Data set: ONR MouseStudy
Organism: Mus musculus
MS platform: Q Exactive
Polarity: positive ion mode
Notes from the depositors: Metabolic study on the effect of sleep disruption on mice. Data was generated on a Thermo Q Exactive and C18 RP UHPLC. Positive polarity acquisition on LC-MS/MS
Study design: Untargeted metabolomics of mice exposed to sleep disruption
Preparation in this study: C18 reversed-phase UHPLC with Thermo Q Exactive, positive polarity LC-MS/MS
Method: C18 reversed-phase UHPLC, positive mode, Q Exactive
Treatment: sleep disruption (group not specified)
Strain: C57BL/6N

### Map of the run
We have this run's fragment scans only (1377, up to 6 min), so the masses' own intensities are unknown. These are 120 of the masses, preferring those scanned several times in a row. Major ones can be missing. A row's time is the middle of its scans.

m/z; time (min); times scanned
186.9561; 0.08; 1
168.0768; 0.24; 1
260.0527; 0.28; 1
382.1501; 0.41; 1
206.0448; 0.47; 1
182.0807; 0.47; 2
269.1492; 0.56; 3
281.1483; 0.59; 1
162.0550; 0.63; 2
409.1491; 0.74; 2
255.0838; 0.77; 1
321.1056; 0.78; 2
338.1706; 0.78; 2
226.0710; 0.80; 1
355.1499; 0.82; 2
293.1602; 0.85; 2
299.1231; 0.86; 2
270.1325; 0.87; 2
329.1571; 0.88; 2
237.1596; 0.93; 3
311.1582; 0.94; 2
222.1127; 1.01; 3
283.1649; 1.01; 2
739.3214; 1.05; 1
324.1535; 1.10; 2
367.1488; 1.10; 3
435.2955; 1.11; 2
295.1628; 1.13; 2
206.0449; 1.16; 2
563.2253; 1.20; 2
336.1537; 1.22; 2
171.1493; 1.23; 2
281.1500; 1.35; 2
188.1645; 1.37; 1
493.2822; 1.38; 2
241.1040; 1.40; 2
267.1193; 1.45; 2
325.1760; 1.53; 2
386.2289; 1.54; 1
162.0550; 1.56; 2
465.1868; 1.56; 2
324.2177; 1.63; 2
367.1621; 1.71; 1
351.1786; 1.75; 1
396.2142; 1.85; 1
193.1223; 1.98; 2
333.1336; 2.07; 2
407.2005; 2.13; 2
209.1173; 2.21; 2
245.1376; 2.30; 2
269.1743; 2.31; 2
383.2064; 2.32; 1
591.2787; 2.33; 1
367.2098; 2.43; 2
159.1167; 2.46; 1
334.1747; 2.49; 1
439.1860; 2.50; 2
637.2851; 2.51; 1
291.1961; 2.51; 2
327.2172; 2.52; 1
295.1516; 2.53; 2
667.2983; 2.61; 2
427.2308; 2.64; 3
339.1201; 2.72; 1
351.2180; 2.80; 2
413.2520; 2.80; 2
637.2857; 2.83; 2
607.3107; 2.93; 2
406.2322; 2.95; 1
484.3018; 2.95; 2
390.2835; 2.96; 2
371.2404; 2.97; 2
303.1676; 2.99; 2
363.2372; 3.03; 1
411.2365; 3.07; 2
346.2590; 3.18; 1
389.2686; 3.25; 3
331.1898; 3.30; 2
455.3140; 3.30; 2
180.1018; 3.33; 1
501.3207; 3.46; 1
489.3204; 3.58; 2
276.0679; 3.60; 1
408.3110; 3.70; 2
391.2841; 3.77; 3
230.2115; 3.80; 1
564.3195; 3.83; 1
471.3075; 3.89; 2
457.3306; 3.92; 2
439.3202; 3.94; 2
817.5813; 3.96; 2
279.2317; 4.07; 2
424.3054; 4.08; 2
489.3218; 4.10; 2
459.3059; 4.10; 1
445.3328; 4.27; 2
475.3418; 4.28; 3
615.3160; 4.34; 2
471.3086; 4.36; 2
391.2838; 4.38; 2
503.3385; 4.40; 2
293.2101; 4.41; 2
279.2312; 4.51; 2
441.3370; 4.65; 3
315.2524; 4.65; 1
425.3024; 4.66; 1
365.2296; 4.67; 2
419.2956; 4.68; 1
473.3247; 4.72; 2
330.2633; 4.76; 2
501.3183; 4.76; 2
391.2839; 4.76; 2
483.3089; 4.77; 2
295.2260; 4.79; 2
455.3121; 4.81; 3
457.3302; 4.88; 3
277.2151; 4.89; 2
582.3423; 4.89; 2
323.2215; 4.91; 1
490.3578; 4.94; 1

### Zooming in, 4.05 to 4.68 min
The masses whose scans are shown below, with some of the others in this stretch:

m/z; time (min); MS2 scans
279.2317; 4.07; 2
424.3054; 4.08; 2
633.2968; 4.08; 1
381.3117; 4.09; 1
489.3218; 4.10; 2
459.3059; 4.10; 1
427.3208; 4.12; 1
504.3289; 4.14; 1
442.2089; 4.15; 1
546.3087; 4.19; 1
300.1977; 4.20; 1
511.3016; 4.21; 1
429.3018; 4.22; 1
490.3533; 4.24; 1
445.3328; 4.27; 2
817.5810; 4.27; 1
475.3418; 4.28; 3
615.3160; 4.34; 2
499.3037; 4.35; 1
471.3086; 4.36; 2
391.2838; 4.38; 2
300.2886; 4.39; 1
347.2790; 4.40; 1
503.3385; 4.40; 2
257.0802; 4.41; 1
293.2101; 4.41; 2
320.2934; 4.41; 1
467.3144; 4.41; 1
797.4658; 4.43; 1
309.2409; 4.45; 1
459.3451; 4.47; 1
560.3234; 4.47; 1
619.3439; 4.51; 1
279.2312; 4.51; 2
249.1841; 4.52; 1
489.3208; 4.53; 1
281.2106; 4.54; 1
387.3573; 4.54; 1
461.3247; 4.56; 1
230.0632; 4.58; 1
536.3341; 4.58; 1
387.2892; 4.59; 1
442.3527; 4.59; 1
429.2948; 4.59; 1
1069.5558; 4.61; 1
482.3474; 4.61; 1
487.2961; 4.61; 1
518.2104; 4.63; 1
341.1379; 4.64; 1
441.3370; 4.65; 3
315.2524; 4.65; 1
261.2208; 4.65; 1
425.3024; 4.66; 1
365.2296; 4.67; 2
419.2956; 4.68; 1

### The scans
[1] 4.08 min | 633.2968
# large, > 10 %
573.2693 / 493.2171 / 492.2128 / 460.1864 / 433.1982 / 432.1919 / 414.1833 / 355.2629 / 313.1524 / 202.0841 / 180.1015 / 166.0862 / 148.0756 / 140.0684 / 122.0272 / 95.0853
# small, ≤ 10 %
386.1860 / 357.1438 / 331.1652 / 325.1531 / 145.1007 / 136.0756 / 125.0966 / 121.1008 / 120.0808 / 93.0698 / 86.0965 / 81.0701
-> By mass alone: 120.0808 C8H10N+, 95.0853 C7H11+, 93.0698 C7H9+, 86.0965 C5H12N+, 81.0701 C6H9+. No confident formula. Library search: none.

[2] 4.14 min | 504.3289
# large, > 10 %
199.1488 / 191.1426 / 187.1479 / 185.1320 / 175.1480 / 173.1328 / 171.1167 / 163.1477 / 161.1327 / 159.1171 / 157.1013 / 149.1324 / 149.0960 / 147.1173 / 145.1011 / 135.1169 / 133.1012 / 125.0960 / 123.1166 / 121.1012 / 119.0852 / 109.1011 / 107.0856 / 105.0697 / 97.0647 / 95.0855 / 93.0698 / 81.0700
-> Best ion formula, uncertain: C29H46NO6+. Another ion of the same compound would help confirm this.
Annotated peaks: 81.0700: C6H9+ | 93.0698: C7H9+ | 95.0855: C7H11+ | 97.0647: C6H9O+ | 105.0697: C8H9+ | 107.0856: C8H11+ | 109.1011: C8H13+ | 119.0852: C9H11+ | 123.1166: C9H15+ | 125.0960: C8H13O+ | 135.1169: C10H15+ | 145.1011: C11H13+ | 147.1173: C11H15+ | 149.0960: C10H13O+ | 149.1324: C11H17+ | 157.1013: C12H13+ | 159.1171: C12H15+ | 161.1327: C12H17+ | 163.1477: C12H19+ | 171.1167: C13H15+ | 173.1328: C13H17+ | 175.1480: C13H19+ | 185.1320: C14H17+ | 187.1479: C14H19+ | 191.1426: C13H19O+ | 199.1488: C15H19+

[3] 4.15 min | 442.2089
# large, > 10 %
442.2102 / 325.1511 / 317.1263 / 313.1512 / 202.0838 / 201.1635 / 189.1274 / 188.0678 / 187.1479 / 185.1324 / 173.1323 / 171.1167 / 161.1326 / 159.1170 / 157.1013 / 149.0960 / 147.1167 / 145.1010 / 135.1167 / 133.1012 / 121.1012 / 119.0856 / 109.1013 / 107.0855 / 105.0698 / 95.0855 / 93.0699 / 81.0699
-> Best ion formula, uncertain: C25H29N3NaO3+.
Annotated peaks: 81.0699: C6H9+ | 93.0699: C7H9+ | 95.0855: C7H11+ | 105.0698: C8H9+ | 107.0855: C8H11+ | 109.1013: C8H13+ | 119.0856: C9H11+ | 135.1167: C10H15+ | 145.1010: C11H13+ | 147.1167: C11H15+ | 149.0960: C10H13O+ | 157.1013: C12H13+ | 159.1170: C12H15+ | 161.1326: C12H17+ | 171.1167: C13H15+ | 173.1323: C13H17+ | 185.1324: C14H17+ | 187.1479: C14H19+ | 188.0678: C9H11NNaO2+ | 189.1274: C13H17O+ | 201.1635: C15H21+ | 202.0838: C10H13NNaO2+ | 313.1512: C16H22N2NaO3+ (C9H7N lost) | 317.1263: C18H18N2NaO2+ (C7H11NO lost) | 325.1511: C17H22N2NaO3+ (C8H7N lost) | 442.2102: precursor

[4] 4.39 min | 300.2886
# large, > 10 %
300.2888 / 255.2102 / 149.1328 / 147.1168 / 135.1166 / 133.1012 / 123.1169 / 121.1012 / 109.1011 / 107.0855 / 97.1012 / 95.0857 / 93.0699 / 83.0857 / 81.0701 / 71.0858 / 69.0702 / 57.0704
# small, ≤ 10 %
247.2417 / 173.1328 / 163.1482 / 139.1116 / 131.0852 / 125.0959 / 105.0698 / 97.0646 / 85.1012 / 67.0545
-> A weak lead: FA 18:1, C18H34O2, [M+NH4]+.
Annotated peaks: 57.0704: C4H9+ | 67.0545: C5H7+ | 69.0702: C5H9+ | 71.0858: C5H11+ | 81.0701: C6H9+ | 83.0857: C6H11+ | 85.1012: C6H13+ | 93.0699: C7H9+ | 95.0857: C7H11+ | 97.0646: C6H9O+ | 97.1012: C7H13+ | 105.0698: C8H9+ | 107.0855: C8H11+ | 109.1011: C8H13+ | 123.1169: C9H15+ | 125.0959: C8H13O+ | 135.1166: C10H15+ | 139.1116: C9H15O+ | 147.1168: C11H15+ | 149.1328: C11H17+ | 163.1482: C12H19+ | 247.2417: C18H31+ (2 H2O + NH3 lost) | 300.2888: precursor

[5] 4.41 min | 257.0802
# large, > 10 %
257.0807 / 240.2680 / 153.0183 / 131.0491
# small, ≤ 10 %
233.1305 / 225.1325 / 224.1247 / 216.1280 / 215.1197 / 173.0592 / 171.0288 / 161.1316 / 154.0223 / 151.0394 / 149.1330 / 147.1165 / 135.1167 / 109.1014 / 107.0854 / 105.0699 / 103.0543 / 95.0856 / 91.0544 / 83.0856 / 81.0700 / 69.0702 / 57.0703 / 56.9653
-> [M+H]+ of C15H12O4; a weak lead is Pinocembrin, O=C1CC(c2ccccc2)Oc2cc(O)cc(O)c21 or something close to it.
Annotated peaks: 91.0544: C7H7+ (C8H6O4 lost) | 103.0543: C8H7+ (C7H6O4 lost) | 105.0699: C8H9+ (C7H4O4 lost) | 131.0491: C9H7O+ (C6H6O3 lost) | 153.0183: C7H5O4+ (C8H8 lost) | 173.0592: C11H9O2+ (C4H4O2 lost) | 257.0807: precursor
Structure candidates for C15H12O4 [M+H]+, most likely first: Pinocembrin, O=C1CC(c2ccccc2)Oc2cc(O)cc(O)c21, p=0.32 | Pinocembrin chalcone, O=C(C=Cc1ccccc1)c1c(O)cc(O)cc1O, p=0.12 | other, p=0.56

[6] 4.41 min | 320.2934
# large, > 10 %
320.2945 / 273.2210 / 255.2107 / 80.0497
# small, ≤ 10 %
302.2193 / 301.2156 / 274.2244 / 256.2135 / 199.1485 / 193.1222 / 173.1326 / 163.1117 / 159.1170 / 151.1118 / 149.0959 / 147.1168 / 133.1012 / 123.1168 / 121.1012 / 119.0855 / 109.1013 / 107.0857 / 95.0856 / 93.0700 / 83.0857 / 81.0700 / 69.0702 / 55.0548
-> Best ion formula, uncertain: C21H38NO+. A better scan would help confirm this.
Annotated peaks: 55.0548: C4H7+ | 69.0702: C5H9+ | 80.0497: C5H6N+ | 81.0700: C6H9+ | 83.0857: C6H11+ | 93.0700: C7H9+ | 95.0856: C7H11+ | 107.0857: C8H11+ | 109.1013: C8H13+ | 119.0855: C9H11+ | 123.1168: C9H15+ (C12H23NO lost) | 147.1168: C11H15+ (C10H23NO lost) | 149.0959: C10H13O+ (C11H25N lost) | 151.1118: C10H15O+ (C11H23N lost) | 159.1170: C12H15+ | 163.1117: C11H15O+ (C10H23N lost) | 173.1326: C13H17+ | 320.2945: precursor
Structure candidates for C21H37NO [M+H]+, most likely first: [CH2-][NH2+]C1(C)C=CC(C(C)CCC=C(C)CCC2OC2(C)C)CC1, p=0.18 | CNC1(C)C=CC(C(C)CCC2C3(C)CCC(O3)C2(C)C)CC1, p=0.14 | CNC1(C)C=CC(C(C)CCC=C(C)CCC2OC2(C)C)CC1, p=0.11 | other, p=0.57

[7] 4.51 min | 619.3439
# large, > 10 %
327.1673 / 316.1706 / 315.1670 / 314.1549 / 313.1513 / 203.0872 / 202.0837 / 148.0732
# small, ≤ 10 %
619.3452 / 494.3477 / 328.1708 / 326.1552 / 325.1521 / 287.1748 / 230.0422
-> [M+Na]+ of C33H48N4O6, probably Stercobilinogen, CCC1C(=O)NC(Cc2[nH]c(Cc3[nH]c(CC4NC(=O)C(C)C4CC)c(C)c3CCC(=O)O)c(CCC(=O)O)c2C)C1C.
Annotated peaks: 148.0732: C7H11NNaO+ | 202.0837: C10H13NNaO2+ | 314.1549: C22H20NO+ | 326.1552: C23H20NO+ | 619.3452: precursor
Structure candidates for C33H48N4O6 [M+Na]+, most likely first: Stercobilinogen, CCC1C(=O)NC(Cc2[nH]c(Cc3[nH]c(CC4NC(=O)C(C)C4CC)c(C)c3CCC(=O)O)c(CCC(=O)O)c2C)C1C, p=0.75 | other, p=0.25

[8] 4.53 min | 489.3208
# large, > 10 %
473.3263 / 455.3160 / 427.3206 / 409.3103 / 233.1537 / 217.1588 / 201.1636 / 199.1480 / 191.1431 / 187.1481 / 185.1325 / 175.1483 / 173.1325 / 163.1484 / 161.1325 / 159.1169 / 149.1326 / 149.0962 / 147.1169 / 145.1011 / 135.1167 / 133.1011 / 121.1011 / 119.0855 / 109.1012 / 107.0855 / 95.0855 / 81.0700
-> Ion formula C29H45O6+; adduct and structure open. Another ion of the same compound would help confirm this.
Annotated peaks: 81.0700: C6H9+ | 95.0855: C7H11+ | 107.0855: C8H11+ | 109.1012: C8H13+ | 119.0855: C9H11+ | 135.1167: C10H15+ | 145.1011: C11H13+ | 147.1169: C11H15+ | 149.0962: C10H13O+ | 149.1326: C11H17+ | 159.1169: C12H15+ | 161.1325: C12H17+ | 163.1484: C12H19+ | 173.1325: C13H17+ | 175.1483: C13H19+ | 185.1325: C14H17+ | 187.1481: C14H19+ | 191.1431: C13H19O+ | 199.1480: C15H19+ | 201.1636: C15H21+ | 217.1588: C15H21O+ | 233.1537: C15H21O2+ | 409.3103: C28H41O2+ (CH4O4 lost) | 427.3206: C28H43O3+ (CH2O3 lost)

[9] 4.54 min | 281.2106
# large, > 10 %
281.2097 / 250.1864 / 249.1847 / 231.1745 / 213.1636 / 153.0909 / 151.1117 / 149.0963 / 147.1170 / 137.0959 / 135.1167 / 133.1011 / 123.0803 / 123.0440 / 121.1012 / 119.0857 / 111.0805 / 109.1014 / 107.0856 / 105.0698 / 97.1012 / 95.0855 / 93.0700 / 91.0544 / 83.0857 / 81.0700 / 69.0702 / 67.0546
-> Ion formula C17H29O3+; adduct and structure open.
Annotated peaks: 67.0546: C5H7+ | 69.0702: C5H9+ | 81.0700: C6H9+ | 83.0857: C6H11+ (C11H18O3 lost) | 91.0544: C7H7+ (C10H22O3 lost) | 93.0700: C7H9+ (C10H20O3 lost) | 95.0855: C7H11+ (C10H18O3 lost) | 97.1012: C7H13+ (C10H16O3 lost) | 105.0698: C8H9+ (C9H20O3 lost) | 107.0856: C8H11+ (C9H18O3 lost) | 109.1014: C8H13+ (C9H16O3 lost) | 111.0805: C7H11O+ (C10H18O2 lost) | 119.0857: C9H11+ (C8H18O3 lost) | 123.0440: C7H7O2+ (C10H22O lost) | 123.0803: C8H11O+ (C9H18O2 lost) | 135.1167: C10H15+ (C7H14O3 lost) | 137.0959: C9H13O+ (C8H16O2 lost) | 147.1170: C11H15+ (C6H14O3 lost) | 149.0963: C10H13O+ (C7H16O2 lost) | 151.1117: C10H15O+ (C7H14O2 lost) | 153.0909: C9H13O2+ (C8H16O lost) | 213.1636: C16H21+ | 231.1745: C16H23O+ | 249.1847: C16H25O2+ (CH4O lost) | 281.2097: precursor

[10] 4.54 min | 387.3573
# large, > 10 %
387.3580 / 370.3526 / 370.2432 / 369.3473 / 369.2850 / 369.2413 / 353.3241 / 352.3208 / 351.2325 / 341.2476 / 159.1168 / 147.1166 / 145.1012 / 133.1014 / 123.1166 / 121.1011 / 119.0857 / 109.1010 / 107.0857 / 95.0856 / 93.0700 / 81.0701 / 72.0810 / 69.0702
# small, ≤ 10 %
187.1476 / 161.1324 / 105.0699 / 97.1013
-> Ion C22H47N2O3+, likely [M+H]+ of C22H46N2O3; structure open.
Annotated peaks: 69.0702: C5H9+ | 72.0810: C4H10N+ | 81.0701: C6H9+ | 93.0700: C7H9+ | 95.0856: C7H11+ | 97.1013: C7H13+ | 105.0699: C8H9+ | 107.0857: C8H11+ | 109.1010: C8H13+ | 119.0857: C9H11+ | 123.1166: C9H15+ | 145.1012: C11H13+ | 147.1166: C11H15+ | 159.1168: C12H15+ | 161.1324: C12H17+ | 187.1476: C14H19+ | 352.3208: C22H42NO2+ (H2O + NH3 lost) | 369.3473: C22H45N2O2+ (H2O lost) | 387.3580: precursor

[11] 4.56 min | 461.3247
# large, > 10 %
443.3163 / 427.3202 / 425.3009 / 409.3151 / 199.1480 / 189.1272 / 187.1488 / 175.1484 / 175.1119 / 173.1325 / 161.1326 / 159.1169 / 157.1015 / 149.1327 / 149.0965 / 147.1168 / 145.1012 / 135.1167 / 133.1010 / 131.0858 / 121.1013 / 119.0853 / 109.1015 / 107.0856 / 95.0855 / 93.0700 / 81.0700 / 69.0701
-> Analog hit: a known compound | CC(CCC(=O)O)C1CCC2C3CC(=O)C4CC(O)CCC4(C)C3CCC12C | [M+H]+ | delta +70.0419 | +C4H6O. Likely C28H44O5, observed as [M+H]+. The scaffold is a hypothesis.
Annotated peaks: 69.0701: C5H9+ | 81.0700: C6H9+ | 93.0700: C7H9+ | 95.0855: C7H11+ | 107.0856: C8H11+ | 109.1015: C8H13+ | 119.0853: C9H11+ | 135.1167: C10H15+ | 145.1012: C11H13+ | 147.1168: C11H15+ | 149.0965: C10H13O+ | 149.1327: C11H17+ | 157.1015: C12H13+ | 159.1169: C12H15+ | 161.1326: C12H17+ | 173.1325: C13H17+ | 175.1119: C12H15O+ | 175.1484: C13H19+ | 187.1488: C14H19+ | 189.1272: C13H17O+ | 199.1480: C15H19+ | 443.3163: C28H43O4+ (H2O lost)

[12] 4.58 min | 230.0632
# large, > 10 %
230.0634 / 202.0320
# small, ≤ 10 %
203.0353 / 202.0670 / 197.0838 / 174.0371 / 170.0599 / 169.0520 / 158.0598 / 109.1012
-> Ion C13H12NOS+, likely [M+H]+ of C13H11NOS; structure open.
Annotated peaks: 158.0598: C10H8NO+ (C3H4S lost) | 170.0599: C11H8NO+ (C2H4S lost) | 174.0371: C10H8NS+ (C3H4O lost) | 202.0320: C11H8NOS+ (C2H4 lost) | 230.0634: precursor
Structure candidates for C13H11NOS [M+H]+, most likely first: CCN1C(=O)c2cccc3c(S)ccc1c23 (in silico), p=0.13 | other, p=0.87

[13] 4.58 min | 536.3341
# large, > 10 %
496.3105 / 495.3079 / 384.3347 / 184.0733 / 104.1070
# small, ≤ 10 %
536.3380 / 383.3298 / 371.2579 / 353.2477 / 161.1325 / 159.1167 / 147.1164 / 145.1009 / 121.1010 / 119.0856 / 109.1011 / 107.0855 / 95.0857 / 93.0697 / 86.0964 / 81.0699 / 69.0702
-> Ion formula C26H51NO8P+; adduct and structure open. Class: Glycerophospholipids. A better scan would help confirm this.
Annotated peaks: 81.0699: C6H9+ | 86.0964: C5H12N+ | 95.0857: C7H11+ | 104.1070: C5H14NO+ | 109.1011: C8H13+ | 147.1164: C11H15+ | 161.1325: C12H17+ | 184.0733: C5H15NO4P+ | 353.2477: C24H33O2+ | 495.3079: C24H48O8P+ (C2H3N lost) | 536.3380: precursor

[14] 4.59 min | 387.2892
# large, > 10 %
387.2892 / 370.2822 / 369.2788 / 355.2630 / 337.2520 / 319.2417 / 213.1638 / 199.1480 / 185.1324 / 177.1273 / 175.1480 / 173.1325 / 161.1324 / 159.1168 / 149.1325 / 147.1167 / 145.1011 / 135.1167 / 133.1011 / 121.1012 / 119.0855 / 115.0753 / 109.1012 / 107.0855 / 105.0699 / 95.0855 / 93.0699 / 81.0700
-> Ion formula C25H39O3+; adduct and structure open. Class: Steroids and steroid derivatives.
Annotated peaks: 81.0700: C6H9+ | 93.0699: C7H9+ | 95.0855: C7H11+ | 105.0699: C8H9+ | 107.0855: C8H11+ | 109.1012: C8H13+ | 115.0753: C6H11O2+ | 119.0855: C9H11+ | 135.1167: C10H15+ | 145.1011: C11H13+ | 147.1167: C11H15+ | 149.1325: C11H17+ | 159.1168: C12H15+ | 161.1324: C12H17+ | 173.1325: C13H17+ | 175.1480: C13H19+ | 177.1273: C12H17O+ | 185.1324: C14H17+ | 199.1480: C15H19+ (C10H20O3 lost) | 213.1638: C16H21+ (C9H18O3 lost) | 319.2417: C24H31+ | 337.2520: C24H33O+ | 355.2630: C24H35O2+ (CH4O lost) | 369.2788: C25H37O2+ (H2O lost) | 387.2892: precursor

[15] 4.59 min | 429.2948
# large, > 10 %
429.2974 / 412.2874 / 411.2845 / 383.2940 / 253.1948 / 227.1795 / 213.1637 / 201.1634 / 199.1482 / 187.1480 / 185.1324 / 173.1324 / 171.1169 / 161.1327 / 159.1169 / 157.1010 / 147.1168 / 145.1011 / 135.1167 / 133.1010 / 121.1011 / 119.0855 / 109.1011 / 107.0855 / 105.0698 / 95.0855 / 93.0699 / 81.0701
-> Precursor ion composition C25H42NaO4+; no structure assigned.
Annotated peaks: 81.0701: C6H9+ | 93.0699: C7H9+ | 95.0855: C7H11+ | 105.0698: C8H9+ | 107.0855: C8H11+ | 109.1011: C8H13+ | 119.0855: C9H11+ | 135.1167: C10H15+ | 145.1011: C11H13+ | 147.1168: C11H15+ | 157.1010: C12H13+ | 159.1169: C12H15+ | 161.1327: C12H17+ | 171.1169: C13H15+ | 173.1324: C13H17+ | 185.1324: C14H17+ | 187.1480: C14H19+ | 199.1482: C15H19+ | 201.1634: C15H21+ | 213.1637: C16H21+ | 227.1795: C17H23+ | 383.2940: C24H40NaO2+ (CH2O2 lost) | 411.2845: C25H40NaO3+ (H2O lost) | 429.2974: precursor

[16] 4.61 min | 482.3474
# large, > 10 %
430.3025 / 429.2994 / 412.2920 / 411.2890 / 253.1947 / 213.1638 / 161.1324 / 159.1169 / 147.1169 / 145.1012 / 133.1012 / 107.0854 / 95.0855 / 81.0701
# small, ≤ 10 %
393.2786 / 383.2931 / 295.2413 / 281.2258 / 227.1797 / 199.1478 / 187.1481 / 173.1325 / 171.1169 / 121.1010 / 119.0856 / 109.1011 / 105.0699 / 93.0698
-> Ion C27H48NO6+, likely [M+NH4]+ of C27H44O6; structure open. Class: Steroids and steroid derivatives.
Annotated peaks: 81.0701: C6H9+ | 93.0698: C7H9+ | 95.0855: C7H11+ | 105.0699: C8H9+ | 107.0854: C8H11+ | 109.1011: C8H13+ | 119.0856: C9H11+ | 145.1012: C11H13+ | 147.1169: C11H15+ | 159.1169: C12H15+ | 161.1324: C12H17+ | 171.1169: C13H15+ | 173.1325: C13H17+ | 187.1481: C14H19+ | 199.1478: C15H19+ | 213.1638: C16H21+ | 227.1797: C17H23+ | 253.1947: C19H25+ | 383.2931: C26H39O2+ | 393.2786: C27H37O2+ | 411.2890: C27H39O3+ | 429.2994: C27H41O4+ (2 H2O + NH3 lost)

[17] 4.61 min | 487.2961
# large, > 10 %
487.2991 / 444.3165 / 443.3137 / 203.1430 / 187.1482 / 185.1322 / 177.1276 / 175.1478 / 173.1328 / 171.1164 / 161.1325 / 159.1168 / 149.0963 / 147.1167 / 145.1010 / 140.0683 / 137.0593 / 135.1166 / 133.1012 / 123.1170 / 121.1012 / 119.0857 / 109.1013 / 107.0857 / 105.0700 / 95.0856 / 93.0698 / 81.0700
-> By mass alone: 173.1328 C13H17+, 171.1164 C13H15+, 161.1325 C12H17+, 159.1168 C12H15+, 147.1167 C11H15+, 145.1010 C11H13+, 135.1166 C10H15+, 123.1170 C9H15+, 119.0857 C9H11+, 109.1013 C8H13+, 107.0857 C8H11+, 105.0700 C8H9+, 95.0856 C7H11+, 93.0698 C7H9+, 81.0700 C6H9+. Formula candidates: C29H44O4P+, score 0.14. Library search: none.

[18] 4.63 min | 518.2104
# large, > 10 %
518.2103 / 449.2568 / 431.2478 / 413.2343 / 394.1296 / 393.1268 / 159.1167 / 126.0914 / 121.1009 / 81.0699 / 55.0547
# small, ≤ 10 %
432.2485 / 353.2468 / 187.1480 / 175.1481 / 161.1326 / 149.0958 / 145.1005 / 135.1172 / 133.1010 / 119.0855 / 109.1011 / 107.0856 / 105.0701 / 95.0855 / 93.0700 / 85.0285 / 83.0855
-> By mass alone: 159.1167 C12H15+, 145.1005 C11H13+, 135.1172 C10H15+, 119.0855 C9H11+, 109.1011 C8H13+, 107.0856 C8H11+, 95.0855 C7H11+, 93.0700 C7H9+, 85.0285 C4H5O2+, 83.0855 C6H11+, 81.0699 C6H9+, 55.0547 C4H7+. No confident formula. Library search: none.

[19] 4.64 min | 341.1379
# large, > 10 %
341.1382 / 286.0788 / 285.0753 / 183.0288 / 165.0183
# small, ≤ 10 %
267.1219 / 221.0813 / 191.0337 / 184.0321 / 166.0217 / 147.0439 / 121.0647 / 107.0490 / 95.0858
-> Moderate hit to 8-Prenylnaringenin, c1(C2CC(=O)c3c(O)cc(O)c(CC=C(C)C)c3O2)ccc(O)cc1; C20H20O5 as [M+H]+. The formula is firmer than the structure. Could also be 6-Prenylnaringenin (CC(C)=CCc1c(O)cc2c(c1O)C(=O)CC(c1ccc(O)cc1)O2). Compound class: Phenylpropanoids and polyketides / Flavonoids.
Annotated peaks: 107.0490: C7H7O+ | 121.0647: C8H9O+ | 147.0439: C9H7O2+ (C11H14O3 lost) | 165.0183: C8H5O4+ (C12H16O lost) | 183.0288: C8H7O5+ (C12H14 lost) | 191.0337: C10H7O4+ (C10H14O lost) | 221.0813: C12H13O4+ (C8H8O lost) | 285.0753: C16H13O5+ (C4H8 lost) | 341.1382: precursor

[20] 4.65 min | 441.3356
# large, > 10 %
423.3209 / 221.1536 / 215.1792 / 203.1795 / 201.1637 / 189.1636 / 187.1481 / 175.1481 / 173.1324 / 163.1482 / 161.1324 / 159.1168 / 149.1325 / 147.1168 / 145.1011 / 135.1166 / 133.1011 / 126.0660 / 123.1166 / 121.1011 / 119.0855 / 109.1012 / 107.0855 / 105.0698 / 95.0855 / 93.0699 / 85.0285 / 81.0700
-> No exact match. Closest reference: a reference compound, CC(=CCCC(C)C1CCC2(C)C3=CCC4C(C)(C)C(=O)CCC4(C)C3CCC12C)C(=O)O ([M+H]+ 455.3520), shifted by -14.0157 (-CH2). That gives C29H44O3 ([M+H]+). Likely change: one CH2 fewer (demethylated form or lower homolog). The link is tentative.
Annotated peaks: 81.0700: C6H9+ | 93.0699: C7H9+ | 95.0855: C7H11+ | 105.0698: C8H9+ | 107.0855: C8H11+ | 109.1012: C8H13+ | 119.0855: C9H11+ | 123.1166: C9H15+ | 135.1166: C10H15+ | 145.1011: C11H13+ | 147.1168: C11H15+ | 149.1325: C11H17+ | 159.1168: C12H15+ | 161.1324: C12H17+ | 163.1482: C12H19+ | 173.1324: C13H17+ | 175.1481: C13H19+ | 187.1481: C14H19+ | 189.1636: C14H21+ | 201.1637: C15H21+ | 203.1795: C15H23+ | 215.1792: C16H23+ | 221.1536: C14H21O2+

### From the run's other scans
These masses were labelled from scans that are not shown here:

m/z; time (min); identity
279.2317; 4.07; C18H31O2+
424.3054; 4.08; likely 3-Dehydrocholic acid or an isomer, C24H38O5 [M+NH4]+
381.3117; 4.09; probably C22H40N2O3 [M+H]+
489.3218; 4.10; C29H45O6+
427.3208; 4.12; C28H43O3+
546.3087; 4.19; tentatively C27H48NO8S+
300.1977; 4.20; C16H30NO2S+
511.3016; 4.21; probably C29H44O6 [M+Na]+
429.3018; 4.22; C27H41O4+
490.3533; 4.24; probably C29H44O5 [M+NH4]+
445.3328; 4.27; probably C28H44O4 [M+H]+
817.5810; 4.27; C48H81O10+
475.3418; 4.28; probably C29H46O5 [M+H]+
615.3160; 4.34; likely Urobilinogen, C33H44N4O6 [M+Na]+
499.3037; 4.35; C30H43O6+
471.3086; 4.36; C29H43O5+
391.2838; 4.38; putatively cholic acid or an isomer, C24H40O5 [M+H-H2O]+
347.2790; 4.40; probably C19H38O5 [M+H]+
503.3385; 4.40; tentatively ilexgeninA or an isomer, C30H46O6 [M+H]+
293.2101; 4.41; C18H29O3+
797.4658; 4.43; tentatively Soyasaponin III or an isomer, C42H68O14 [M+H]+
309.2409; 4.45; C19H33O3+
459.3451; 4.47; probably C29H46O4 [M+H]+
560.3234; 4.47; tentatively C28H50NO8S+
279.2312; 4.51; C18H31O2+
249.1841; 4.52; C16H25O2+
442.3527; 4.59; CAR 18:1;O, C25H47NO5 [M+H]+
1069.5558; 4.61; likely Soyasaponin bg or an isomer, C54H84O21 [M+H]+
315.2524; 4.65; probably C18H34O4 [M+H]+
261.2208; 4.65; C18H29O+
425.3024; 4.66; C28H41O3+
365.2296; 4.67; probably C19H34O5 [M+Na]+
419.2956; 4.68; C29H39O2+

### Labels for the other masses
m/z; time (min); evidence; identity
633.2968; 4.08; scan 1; unknown
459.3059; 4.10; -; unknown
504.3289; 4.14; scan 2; tentatively C29H46NO6+
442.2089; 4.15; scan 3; tentatively C25H29N3NaO3+
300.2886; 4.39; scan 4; tentatively FA 18:1, C18H34O2 [M+NH4]+
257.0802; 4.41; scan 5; tentatively Pinocembrin or an isomer, C15H12O4 [M+H]+
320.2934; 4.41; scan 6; tentatively C21H38NO+
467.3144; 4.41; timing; probably [M+H-2H2O]+ of the molecule that gives 503.3385 (tentatively ilexgeninA or an isomer)
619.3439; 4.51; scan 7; likely Stercobilinogen, C33H48N4O6 [M+Na]+
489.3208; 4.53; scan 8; probably C29H45O6+
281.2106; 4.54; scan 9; C17H29O3+
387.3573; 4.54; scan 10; probably C22H46N2O3 [M+H]+
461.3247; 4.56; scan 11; probably C28H44O5 [M+H]+
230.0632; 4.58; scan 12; probably C13H11NOS [M+H]+
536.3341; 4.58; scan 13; probably C26H51NO8P+
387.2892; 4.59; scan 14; C25H39O3+
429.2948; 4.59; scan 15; C25H42NaO4+
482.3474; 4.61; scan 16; probably C27H44O6 [M+NH4]+
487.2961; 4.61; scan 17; unknown
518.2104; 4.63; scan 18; unknown
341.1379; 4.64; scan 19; tentatively 8-Prenylnaringenin or an isomer, C20H20O5 [M+H]+
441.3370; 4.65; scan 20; probably C29H44O3 [M+H]+

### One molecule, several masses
- At 4.40 min, 2 masses probably come from one molecule, tentatively ilexgeninA or an isomer (C30H46O6): 503.3385 [M+H]+ and 467.3144 [M+H-2H2O]+.